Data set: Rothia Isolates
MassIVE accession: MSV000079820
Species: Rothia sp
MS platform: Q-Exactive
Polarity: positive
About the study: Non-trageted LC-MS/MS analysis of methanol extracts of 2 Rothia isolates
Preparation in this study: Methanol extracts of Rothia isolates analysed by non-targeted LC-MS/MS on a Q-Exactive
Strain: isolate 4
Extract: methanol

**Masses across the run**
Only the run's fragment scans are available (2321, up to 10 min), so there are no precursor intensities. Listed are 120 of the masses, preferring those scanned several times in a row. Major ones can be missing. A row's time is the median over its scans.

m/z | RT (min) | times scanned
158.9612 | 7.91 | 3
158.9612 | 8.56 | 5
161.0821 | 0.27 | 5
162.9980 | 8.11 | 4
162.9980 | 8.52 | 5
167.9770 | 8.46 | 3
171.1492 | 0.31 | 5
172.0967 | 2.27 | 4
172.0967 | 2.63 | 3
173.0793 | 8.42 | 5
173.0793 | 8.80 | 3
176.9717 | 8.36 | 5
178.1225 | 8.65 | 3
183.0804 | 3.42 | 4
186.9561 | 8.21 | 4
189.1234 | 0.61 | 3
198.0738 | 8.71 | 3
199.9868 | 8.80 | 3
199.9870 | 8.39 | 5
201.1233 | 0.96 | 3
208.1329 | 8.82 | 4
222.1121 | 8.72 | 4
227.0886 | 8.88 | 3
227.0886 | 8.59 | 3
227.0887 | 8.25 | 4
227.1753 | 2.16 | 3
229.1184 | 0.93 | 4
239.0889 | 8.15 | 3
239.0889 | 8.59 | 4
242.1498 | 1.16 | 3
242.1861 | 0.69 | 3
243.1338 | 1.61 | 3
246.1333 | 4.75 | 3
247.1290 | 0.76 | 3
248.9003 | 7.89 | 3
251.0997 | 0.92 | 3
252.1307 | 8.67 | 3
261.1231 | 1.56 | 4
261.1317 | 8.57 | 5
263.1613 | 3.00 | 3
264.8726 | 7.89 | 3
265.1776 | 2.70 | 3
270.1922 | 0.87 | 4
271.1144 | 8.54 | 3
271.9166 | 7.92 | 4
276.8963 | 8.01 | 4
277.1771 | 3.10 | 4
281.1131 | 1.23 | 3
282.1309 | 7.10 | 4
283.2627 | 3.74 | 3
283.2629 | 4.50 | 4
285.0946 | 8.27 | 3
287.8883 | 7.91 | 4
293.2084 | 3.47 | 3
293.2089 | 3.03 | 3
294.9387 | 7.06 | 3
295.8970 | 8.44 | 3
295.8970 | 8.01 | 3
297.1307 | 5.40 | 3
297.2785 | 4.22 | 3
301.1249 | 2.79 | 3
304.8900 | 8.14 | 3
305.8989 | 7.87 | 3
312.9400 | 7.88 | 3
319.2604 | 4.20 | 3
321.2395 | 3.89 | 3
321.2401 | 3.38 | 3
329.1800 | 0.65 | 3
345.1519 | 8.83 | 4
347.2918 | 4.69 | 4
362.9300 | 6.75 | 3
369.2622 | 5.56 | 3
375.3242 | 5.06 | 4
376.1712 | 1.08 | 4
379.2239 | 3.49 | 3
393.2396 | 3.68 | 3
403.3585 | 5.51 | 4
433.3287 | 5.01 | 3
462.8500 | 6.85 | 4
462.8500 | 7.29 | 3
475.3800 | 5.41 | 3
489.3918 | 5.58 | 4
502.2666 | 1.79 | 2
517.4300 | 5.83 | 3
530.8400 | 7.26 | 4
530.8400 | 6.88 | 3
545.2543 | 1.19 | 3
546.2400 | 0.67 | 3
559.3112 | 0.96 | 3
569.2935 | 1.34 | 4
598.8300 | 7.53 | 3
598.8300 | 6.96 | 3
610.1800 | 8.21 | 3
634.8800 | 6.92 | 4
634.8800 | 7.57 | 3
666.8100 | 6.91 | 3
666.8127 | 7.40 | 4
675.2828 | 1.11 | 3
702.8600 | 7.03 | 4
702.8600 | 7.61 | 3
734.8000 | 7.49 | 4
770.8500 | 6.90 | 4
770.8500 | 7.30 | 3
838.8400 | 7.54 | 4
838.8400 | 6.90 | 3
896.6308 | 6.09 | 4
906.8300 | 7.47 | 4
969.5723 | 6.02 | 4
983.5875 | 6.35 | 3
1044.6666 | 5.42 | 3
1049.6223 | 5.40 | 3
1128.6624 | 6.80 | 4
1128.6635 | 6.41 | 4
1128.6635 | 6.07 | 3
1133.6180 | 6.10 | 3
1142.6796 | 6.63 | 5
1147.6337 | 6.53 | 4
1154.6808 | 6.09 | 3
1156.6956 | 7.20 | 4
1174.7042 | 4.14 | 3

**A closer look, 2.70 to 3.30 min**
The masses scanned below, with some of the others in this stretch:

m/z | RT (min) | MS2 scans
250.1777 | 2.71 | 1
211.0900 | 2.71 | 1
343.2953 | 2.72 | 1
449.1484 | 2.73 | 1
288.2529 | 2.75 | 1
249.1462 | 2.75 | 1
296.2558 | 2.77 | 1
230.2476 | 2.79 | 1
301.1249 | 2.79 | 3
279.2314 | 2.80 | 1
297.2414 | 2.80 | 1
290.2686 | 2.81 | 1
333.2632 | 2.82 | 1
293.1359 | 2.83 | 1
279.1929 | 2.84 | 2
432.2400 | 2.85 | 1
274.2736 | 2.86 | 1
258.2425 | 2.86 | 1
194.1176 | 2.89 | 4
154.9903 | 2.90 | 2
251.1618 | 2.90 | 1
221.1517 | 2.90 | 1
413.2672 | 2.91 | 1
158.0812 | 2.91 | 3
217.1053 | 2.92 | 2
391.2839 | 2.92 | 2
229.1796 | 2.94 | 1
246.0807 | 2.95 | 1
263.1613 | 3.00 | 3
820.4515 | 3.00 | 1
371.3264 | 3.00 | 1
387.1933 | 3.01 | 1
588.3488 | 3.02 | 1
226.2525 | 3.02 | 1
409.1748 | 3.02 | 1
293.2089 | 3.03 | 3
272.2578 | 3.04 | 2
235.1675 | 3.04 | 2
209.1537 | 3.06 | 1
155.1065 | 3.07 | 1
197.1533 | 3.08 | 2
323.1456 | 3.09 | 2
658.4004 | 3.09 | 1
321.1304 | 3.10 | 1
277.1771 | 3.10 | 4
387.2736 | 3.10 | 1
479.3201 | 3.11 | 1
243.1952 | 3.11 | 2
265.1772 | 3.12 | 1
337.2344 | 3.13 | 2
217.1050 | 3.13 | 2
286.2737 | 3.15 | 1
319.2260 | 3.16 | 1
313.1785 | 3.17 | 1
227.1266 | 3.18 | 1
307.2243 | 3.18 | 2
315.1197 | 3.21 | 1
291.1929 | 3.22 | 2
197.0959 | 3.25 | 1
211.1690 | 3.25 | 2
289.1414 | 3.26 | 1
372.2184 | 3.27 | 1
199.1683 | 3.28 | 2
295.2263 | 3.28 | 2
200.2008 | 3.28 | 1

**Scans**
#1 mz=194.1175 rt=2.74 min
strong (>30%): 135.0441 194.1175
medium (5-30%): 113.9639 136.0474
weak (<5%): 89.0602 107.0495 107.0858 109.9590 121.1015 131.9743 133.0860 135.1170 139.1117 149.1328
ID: Composition C11H16NO2+; not identified further. Confidence 0.99.
Fragment ions:
  107.0495 C7H7O+ loss of C4H9NO
  135.0441 C8H7O2+ loss of C3H9N
  194.1175 C11H16NO2+ precursor

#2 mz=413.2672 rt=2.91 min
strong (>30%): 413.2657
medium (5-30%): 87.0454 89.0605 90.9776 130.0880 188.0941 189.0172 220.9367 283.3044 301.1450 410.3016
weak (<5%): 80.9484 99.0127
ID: Ion formula probably C24H38NaO4+. This ion alone may not settle the call.

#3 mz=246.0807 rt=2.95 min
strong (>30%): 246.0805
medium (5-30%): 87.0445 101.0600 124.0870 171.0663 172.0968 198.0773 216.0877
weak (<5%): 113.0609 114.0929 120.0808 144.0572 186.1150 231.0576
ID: Ion formula probably C11H12N5S+.

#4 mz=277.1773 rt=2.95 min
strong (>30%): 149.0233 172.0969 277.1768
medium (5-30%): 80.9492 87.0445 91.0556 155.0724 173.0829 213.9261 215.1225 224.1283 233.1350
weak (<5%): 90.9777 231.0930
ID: Low-mass fragments fit 172.0969 C8H14NO3+, 87.0445 C4H7O2+.

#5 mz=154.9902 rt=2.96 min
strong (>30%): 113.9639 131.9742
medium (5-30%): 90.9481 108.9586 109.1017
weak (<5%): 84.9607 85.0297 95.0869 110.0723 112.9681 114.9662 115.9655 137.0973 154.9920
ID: Likely inorganic or metal-containing ion. Confidence 0.80.

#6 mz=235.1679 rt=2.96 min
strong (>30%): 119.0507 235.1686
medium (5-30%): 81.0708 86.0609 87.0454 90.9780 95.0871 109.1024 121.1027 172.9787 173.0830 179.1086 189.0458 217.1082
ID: Ion formula probably C15H23O2+. This spectrum alone may not be enough to confirm it.

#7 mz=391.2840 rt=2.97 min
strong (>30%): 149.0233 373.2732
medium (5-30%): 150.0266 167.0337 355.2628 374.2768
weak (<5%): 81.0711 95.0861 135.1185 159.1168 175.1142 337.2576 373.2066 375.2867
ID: C24H39O4+; most likely C24H38O4 as [M+H]+. No structure assigned. Confidence 0.90. Class: Benzene and substituted derivatives.
Fragment ions:
  95.0861 C7H11+
  149.0233 C8H5O3+
  159.1168 C12H15+
  167.0337 C8H7O4+
  355.2628 C24H35O2+ loss of 2 H2O
  373.2732 C24H37O3+ loss of H2O

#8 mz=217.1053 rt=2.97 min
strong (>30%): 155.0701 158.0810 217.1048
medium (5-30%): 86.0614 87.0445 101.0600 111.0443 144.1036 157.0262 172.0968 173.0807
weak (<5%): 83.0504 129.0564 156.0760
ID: Ion formula probably C9H14N4NaO+. This spectrum alone may not be enough to confirm it.

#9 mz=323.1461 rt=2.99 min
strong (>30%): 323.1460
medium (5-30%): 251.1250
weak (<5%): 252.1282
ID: Ion formula probably C15H24NaO6+. Confidence 0.75.
Fragment ions:
  251.1250 C12H20NaO4+ loss of C3H4O2
  323.1460 C15H24NaO6+ precursor

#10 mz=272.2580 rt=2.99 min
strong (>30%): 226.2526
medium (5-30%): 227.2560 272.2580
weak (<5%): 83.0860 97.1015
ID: [M+H]+ of C16H33NO2; a weak lead is 2-aminohexadecanoic acid, CCCCCCCCCCCCCCC(N)C(=O)O or something close to it. Confidence 0.53. Class: Carboxylic acids and derivatives.
Fragment ions:
  226.2526 C15H32N+ loss of CH2O2
  272.2580 C16H34NO2+ precursor

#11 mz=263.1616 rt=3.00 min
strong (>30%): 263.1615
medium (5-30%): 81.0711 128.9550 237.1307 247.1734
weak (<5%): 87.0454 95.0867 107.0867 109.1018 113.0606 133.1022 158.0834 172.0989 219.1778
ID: Ion formula probably C14H24NaO3+. This spectrum alone may not be enough to confirm it.

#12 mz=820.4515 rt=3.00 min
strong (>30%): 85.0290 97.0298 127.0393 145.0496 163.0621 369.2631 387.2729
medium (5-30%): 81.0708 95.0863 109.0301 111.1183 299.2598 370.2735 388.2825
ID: Low-mass fragments fit 145.0496 C6H9O4+, 127.0393 C6H7O3+, 85.0290 C4H5O2+.

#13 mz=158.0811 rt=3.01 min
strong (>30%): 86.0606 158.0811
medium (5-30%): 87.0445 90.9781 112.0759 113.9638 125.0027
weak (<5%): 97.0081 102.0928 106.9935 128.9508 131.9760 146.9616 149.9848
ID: Ion formula probably C7H12NO3+. This spectrum alone may not be enough to confirm it. Confidence 0.82.
Fragment ions:
  86.0606 C4H8NO+ loss of C3H4O2
  87.0445 C4H7O2+ loss of C3H5NO
  112.0759 C6H10NO+ loss of CH2O2
  158.0811 C7H12NO3+ precursor

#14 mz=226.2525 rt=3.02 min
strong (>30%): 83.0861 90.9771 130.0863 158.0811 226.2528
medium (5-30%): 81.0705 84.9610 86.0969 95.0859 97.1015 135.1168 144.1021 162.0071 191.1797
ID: Low-mass fragments fit 97.1015 C7H13+, 86.0969 C5H12N+, 83.0861 C6H11+.

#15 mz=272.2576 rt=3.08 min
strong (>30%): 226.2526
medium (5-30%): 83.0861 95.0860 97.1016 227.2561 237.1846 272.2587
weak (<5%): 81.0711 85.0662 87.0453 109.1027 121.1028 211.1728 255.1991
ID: Ion formula probably C16H34NO2+. This spectrum alone may not be enough to confirm it. Confidence 0.57.
Fragment ions:
  83.0861 C6H11+ loss of C10H23NO2
  95.0860 C7H11+
  97.1016 C7H13+ loss of C9H21NO2
  226.2526 C15H32N+ loss of CH2O2
  272.2587 C16H34NO2+ precursor

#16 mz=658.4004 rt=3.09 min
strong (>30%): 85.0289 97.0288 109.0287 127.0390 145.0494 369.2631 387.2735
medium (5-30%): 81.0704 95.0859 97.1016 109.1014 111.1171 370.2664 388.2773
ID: C30H60NO14+; most likely C30H56O14 as [M+NH4]+. No structure assigned. Confidence 0.95.
Fragment ions:
  81.0704 C6H9+
  85.0289 C4H5O2+
  95.0859 C7H11+
  97.0288 C5H5O2+
  97.1016 C7H13+
  109.0287 C6H5O2+
  109.1014 C8H13+
  111.1171 C8H15+
  127.0390 C6H7O3+
  145.0494 C6H9O4+
  387.2735 C21H39O6+

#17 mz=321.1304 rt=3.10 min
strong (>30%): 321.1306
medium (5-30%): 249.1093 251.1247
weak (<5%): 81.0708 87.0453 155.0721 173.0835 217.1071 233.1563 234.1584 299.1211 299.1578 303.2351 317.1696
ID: Ion formula probably C15H22NaO6+. Confidence 0.51.
Fragment ions:
  81.0708 C6H9+
  217.1071 C10H17O5+ loss of C5H5NaO
  249.1093 C12H18NaO4+ loss of C3H4O2
  251.1247 C12H20NaO4+ loss of C3H2O2
  321.1306 C15H22NaO6+ precursor

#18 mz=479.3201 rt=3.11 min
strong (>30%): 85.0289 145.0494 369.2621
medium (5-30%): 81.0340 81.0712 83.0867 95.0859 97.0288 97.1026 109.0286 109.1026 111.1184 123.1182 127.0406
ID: C24H47O9+; most likely C24H46O9 as [M+H]+. No structure assigned. Confidence 0.77.
Fragment ions:
  81.0340 C5H5O+
  85.0289 C4H5O2+
  95.0859 C7H11+
  97.0288 C5H5O2+
  109.0286 C6H5O2+
  145.0494 C6H9O4+
  369.2621 C21H37O5+

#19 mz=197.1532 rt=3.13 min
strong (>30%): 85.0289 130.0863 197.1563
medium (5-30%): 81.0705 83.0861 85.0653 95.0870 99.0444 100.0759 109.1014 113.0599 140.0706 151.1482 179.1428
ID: Neutral losses: H2O to 179.1428, CH2O2 to 151.1482. Low-mass fragments fit 151.1482 C11H19+, 113.0599 C6H9O2+, 109.1014 C8H13+, 99.0444 C5H7O2+, 85.0653 C5H9O+, 85.0289 C4H5O2+, 83.0861 C6H11+, 81.0705 C6H9+.

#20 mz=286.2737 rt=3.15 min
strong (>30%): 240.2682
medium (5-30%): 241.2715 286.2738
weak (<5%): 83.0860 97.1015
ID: C17H36NO2+; most likely C17H35NO2 as [M+H]+. No structure assigned. Confidence 0.75. Class: Carboxylic acids and derivatives.
Fragment ions:
  240.2682 C16H34N+ loss of CH2O2
  286.2738 C17H36NO2+ precursor
Ranked candidates for C17H35NO2 [M+H]+:
  2-(pentylamino)dodecanoic acid, CCCCCCCCCCC(NCCCCC)C(=O)O: 0.26
  2-(propylamino)tetradecanoic acid, CCCCCCCCCCCCC(NCCC)C(=O)O: 0.09
  2-(ethylamino)pentadecanoic acid, CCCCCCCCCCCCCC(NCC)C(=O)O: 0.09
  2-(dodecylamino)pentanoic acid, CCCCCCCCCCCCNC(CCC)C(=O)O: 0.07
  2-(dodecylamino)-3-methylbutanoic acid, CCCCCCCCCCCCNC(C(=O)O)C(C)C: 0.04
  something else: 0.45

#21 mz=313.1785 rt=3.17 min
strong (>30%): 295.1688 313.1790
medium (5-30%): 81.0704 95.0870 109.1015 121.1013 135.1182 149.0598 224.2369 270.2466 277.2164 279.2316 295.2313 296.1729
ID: Ion formula probably C20H25O3+. This spectrum alone may not be enough to confirm it. Confidence 0.76.
Fragment ions:
  81.0704 C6H9+
  109.1015 C8H13+
  121.1013 C9H13+ loss of C11H12O3
  149.0598 C9H9O2+ loss of C11H16O
  295.1688 C20H23O2+ loss of H2O
  313.1790 C20H25O3+ precursor

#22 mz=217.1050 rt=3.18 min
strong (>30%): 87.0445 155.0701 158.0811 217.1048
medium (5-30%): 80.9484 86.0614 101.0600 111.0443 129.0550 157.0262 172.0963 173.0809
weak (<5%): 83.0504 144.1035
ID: Ion formula probably C9H14N4NaO+. This spectrum alone may not be enough to confirm it.

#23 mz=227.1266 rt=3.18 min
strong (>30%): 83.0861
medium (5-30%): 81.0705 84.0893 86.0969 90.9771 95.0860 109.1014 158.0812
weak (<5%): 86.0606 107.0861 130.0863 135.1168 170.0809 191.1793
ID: [M+H]+ of C12H18O4; a weak lead is 1,6-Bis(acryloyloxy)hexane, C=CC(=O)OCCCCCCOC(=O)C=C or something close to it. Confidence 0.52.
Fragment ions:
  81.0705 C6H9+ loss of C6H10O4
  83.0861 C6H11+ loss of C6H8O4
  95.0860 C7H11+ loss of C5H8O4
  109.1014 C8H13+ loss of C4H6O4
Ranked candidates for C12H18O4 [M+H]+:
  1,6-Bis(acryloyloxy)hexane, C=CC(=O)OCCCCCCOC(=O)C=C: 0.45
  (3-methyl-5-prop-2-enoyloxypentyl) prop-2-enoate, C=CC(=O)OCCC(C)CCOC(=O)C=C: 0.08
  5-prop-2-enoyloxyhexyl prop-2-enoate, C=CC(=O)OCCCCC(C)OC(=O)C=C: 0.04
  2-prop-2-enoyloxyhexyl prop-2-enoate, C=CC(=O)OCC(CCCC)OC(=O)C=C: 0.04
  something else: 0.39

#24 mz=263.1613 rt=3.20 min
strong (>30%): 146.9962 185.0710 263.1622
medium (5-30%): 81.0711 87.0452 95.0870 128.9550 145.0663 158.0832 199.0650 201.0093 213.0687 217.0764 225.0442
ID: Ion formula probably C14H24NaO3+. This spectrum alone may not be enough to confirm it.

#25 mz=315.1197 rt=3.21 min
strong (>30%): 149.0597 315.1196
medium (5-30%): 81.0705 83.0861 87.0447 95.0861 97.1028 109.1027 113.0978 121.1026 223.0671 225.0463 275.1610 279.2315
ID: Low-mass fragments fit 95.0861 C7H11+, 87.0447 C4H7O2+, 83.0861 C6H11+, 81.0705 C6H9+.

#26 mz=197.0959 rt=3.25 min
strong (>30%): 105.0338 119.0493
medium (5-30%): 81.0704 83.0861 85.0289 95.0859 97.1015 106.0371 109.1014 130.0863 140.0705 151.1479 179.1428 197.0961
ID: C14H13O+; most likely C14H12O as [M+H]+. No structure assigned. Confidence 0.78.
Fragment ions:
  81.0704 C6H9+ loss of C8H4O
  105.0338 C7H5O+ loss of C7H8
  119.0493 C8H7O+ loss of C6H6
  197.0961 C14H13O+ precursor

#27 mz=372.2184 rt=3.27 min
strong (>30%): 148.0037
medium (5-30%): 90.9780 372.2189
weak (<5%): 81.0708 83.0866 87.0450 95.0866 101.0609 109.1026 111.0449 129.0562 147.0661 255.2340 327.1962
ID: C17H35NNaO4S+; most likely C17H35NO4S as [M+Na]+. No structure assigned. Confidence 0.78. Class: Fatty Acyls.
Fragment ions:
  111.0449 C6H7O2+
  372.2189 C17H35NNaO4S+ precursor
Ranked candidates for C17H35NO4S [M+Na]+:
  2-(pentadecanoylamino)ethanesulfonic acid, CCCCCCCCCCCCCCC(=O)NCCS(=O)(=O)O (in silico): 0.17
  something else: 0.83

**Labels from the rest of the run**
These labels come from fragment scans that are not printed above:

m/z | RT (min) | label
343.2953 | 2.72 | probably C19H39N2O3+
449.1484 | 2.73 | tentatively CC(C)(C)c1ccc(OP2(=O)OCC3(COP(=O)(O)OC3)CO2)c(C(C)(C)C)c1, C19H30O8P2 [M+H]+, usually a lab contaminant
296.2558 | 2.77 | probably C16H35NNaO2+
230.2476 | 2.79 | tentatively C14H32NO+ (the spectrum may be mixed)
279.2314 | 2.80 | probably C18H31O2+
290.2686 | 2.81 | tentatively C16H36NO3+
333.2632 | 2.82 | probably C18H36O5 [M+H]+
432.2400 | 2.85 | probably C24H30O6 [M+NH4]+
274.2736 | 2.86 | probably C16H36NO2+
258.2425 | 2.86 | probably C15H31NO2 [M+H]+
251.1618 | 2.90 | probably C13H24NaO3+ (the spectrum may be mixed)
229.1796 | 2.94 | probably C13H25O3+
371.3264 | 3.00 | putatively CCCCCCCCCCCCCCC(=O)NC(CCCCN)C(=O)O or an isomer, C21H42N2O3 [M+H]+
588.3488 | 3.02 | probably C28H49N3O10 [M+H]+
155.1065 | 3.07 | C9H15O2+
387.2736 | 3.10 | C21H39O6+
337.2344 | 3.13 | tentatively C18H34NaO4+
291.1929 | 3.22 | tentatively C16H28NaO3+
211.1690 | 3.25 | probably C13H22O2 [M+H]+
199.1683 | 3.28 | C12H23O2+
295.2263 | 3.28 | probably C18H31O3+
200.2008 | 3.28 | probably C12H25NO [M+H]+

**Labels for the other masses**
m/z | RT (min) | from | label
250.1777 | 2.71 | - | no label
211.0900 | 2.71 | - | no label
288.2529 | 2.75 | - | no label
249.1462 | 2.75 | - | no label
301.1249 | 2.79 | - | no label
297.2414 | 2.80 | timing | probably [M+H-2H2O]+ of the molecule that gives 333.2632 (C18H36O5)
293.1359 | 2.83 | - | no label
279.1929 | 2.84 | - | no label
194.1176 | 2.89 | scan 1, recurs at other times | C11H16NO2+ (perhaps background, or a peak's tail)
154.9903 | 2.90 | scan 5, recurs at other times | probably an inorganic or metal-containing ion (perhaps background, or a peak's tail)
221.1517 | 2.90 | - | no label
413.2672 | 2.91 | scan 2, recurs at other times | tentatively C24H38NaO4+ (perhaps background, or a peak's tail)
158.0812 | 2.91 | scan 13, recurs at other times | tentatively C7H12NO3+ (perhaps background, or a peak's tail)
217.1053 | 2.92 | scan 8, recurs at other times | tentatively C9H14N4NaO+ (perhaps background, or a peak's tail)
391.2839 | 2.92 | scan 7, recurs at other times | probably C24H38O4 [M+H]+ (perhaps background, or a peak's tail)
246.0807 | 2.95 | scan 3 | tentatively C11H12N5S+
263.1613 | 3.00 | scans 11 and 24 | tentatively C14H24NaO3+
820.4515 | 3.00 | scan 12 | no label
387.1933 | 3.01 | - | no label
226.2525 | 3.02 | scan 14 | no label
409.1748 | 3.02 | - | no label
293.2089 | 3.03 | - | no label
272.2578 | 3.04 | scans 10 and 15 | tentatively 2-aminohexadecanoic acid or an isomer, C16H33NO2 [M+H]+
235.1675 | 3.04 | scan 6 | tentatively C15H23O2+
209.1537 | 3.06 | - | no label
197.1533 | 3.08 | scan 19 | no label
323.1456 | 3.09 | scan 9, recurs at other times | tentatively C15H24NaO6+ (perhaps background, or a peak's tail)
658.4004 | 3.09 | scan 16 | probably C30H56O14 [M+NH4]+
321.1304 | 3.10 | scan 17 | tentatively C15H22NaO6+
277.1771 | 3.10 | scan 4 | no label
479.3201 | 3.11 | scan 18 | probably C24H46O9 [M+H]+
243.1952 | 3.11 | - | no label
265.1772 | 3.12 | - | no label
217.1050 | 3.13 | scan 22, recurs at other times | tentatively C9H14N4NaO+ (perhaps background, or a peak's tail)
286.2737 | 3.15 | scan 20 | probably C17H35NO2 [M+H]+
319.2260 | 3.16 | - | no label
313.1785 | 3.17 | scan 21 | tentatively C20H25O3+
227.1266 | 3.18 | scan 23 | tentatively 1,6-Bis(acryloyloxy)hexane or an isomer, C12H18O4 [M+H]+, usually a lab contaminant
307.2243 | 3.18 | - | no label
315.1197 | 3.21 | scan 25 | no label
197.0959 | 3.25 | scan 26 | probably C14H12O [M+H]+
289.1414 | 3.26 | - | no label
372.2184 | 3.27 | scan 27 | probably C17H35NO4S [M+Na]+

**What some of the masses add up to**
- At 2.82 min, 2 masses probably come from one molecule, C18H36O5: 333.2632 [M+H]+ and 297.2414 [M+H-2H2O]+.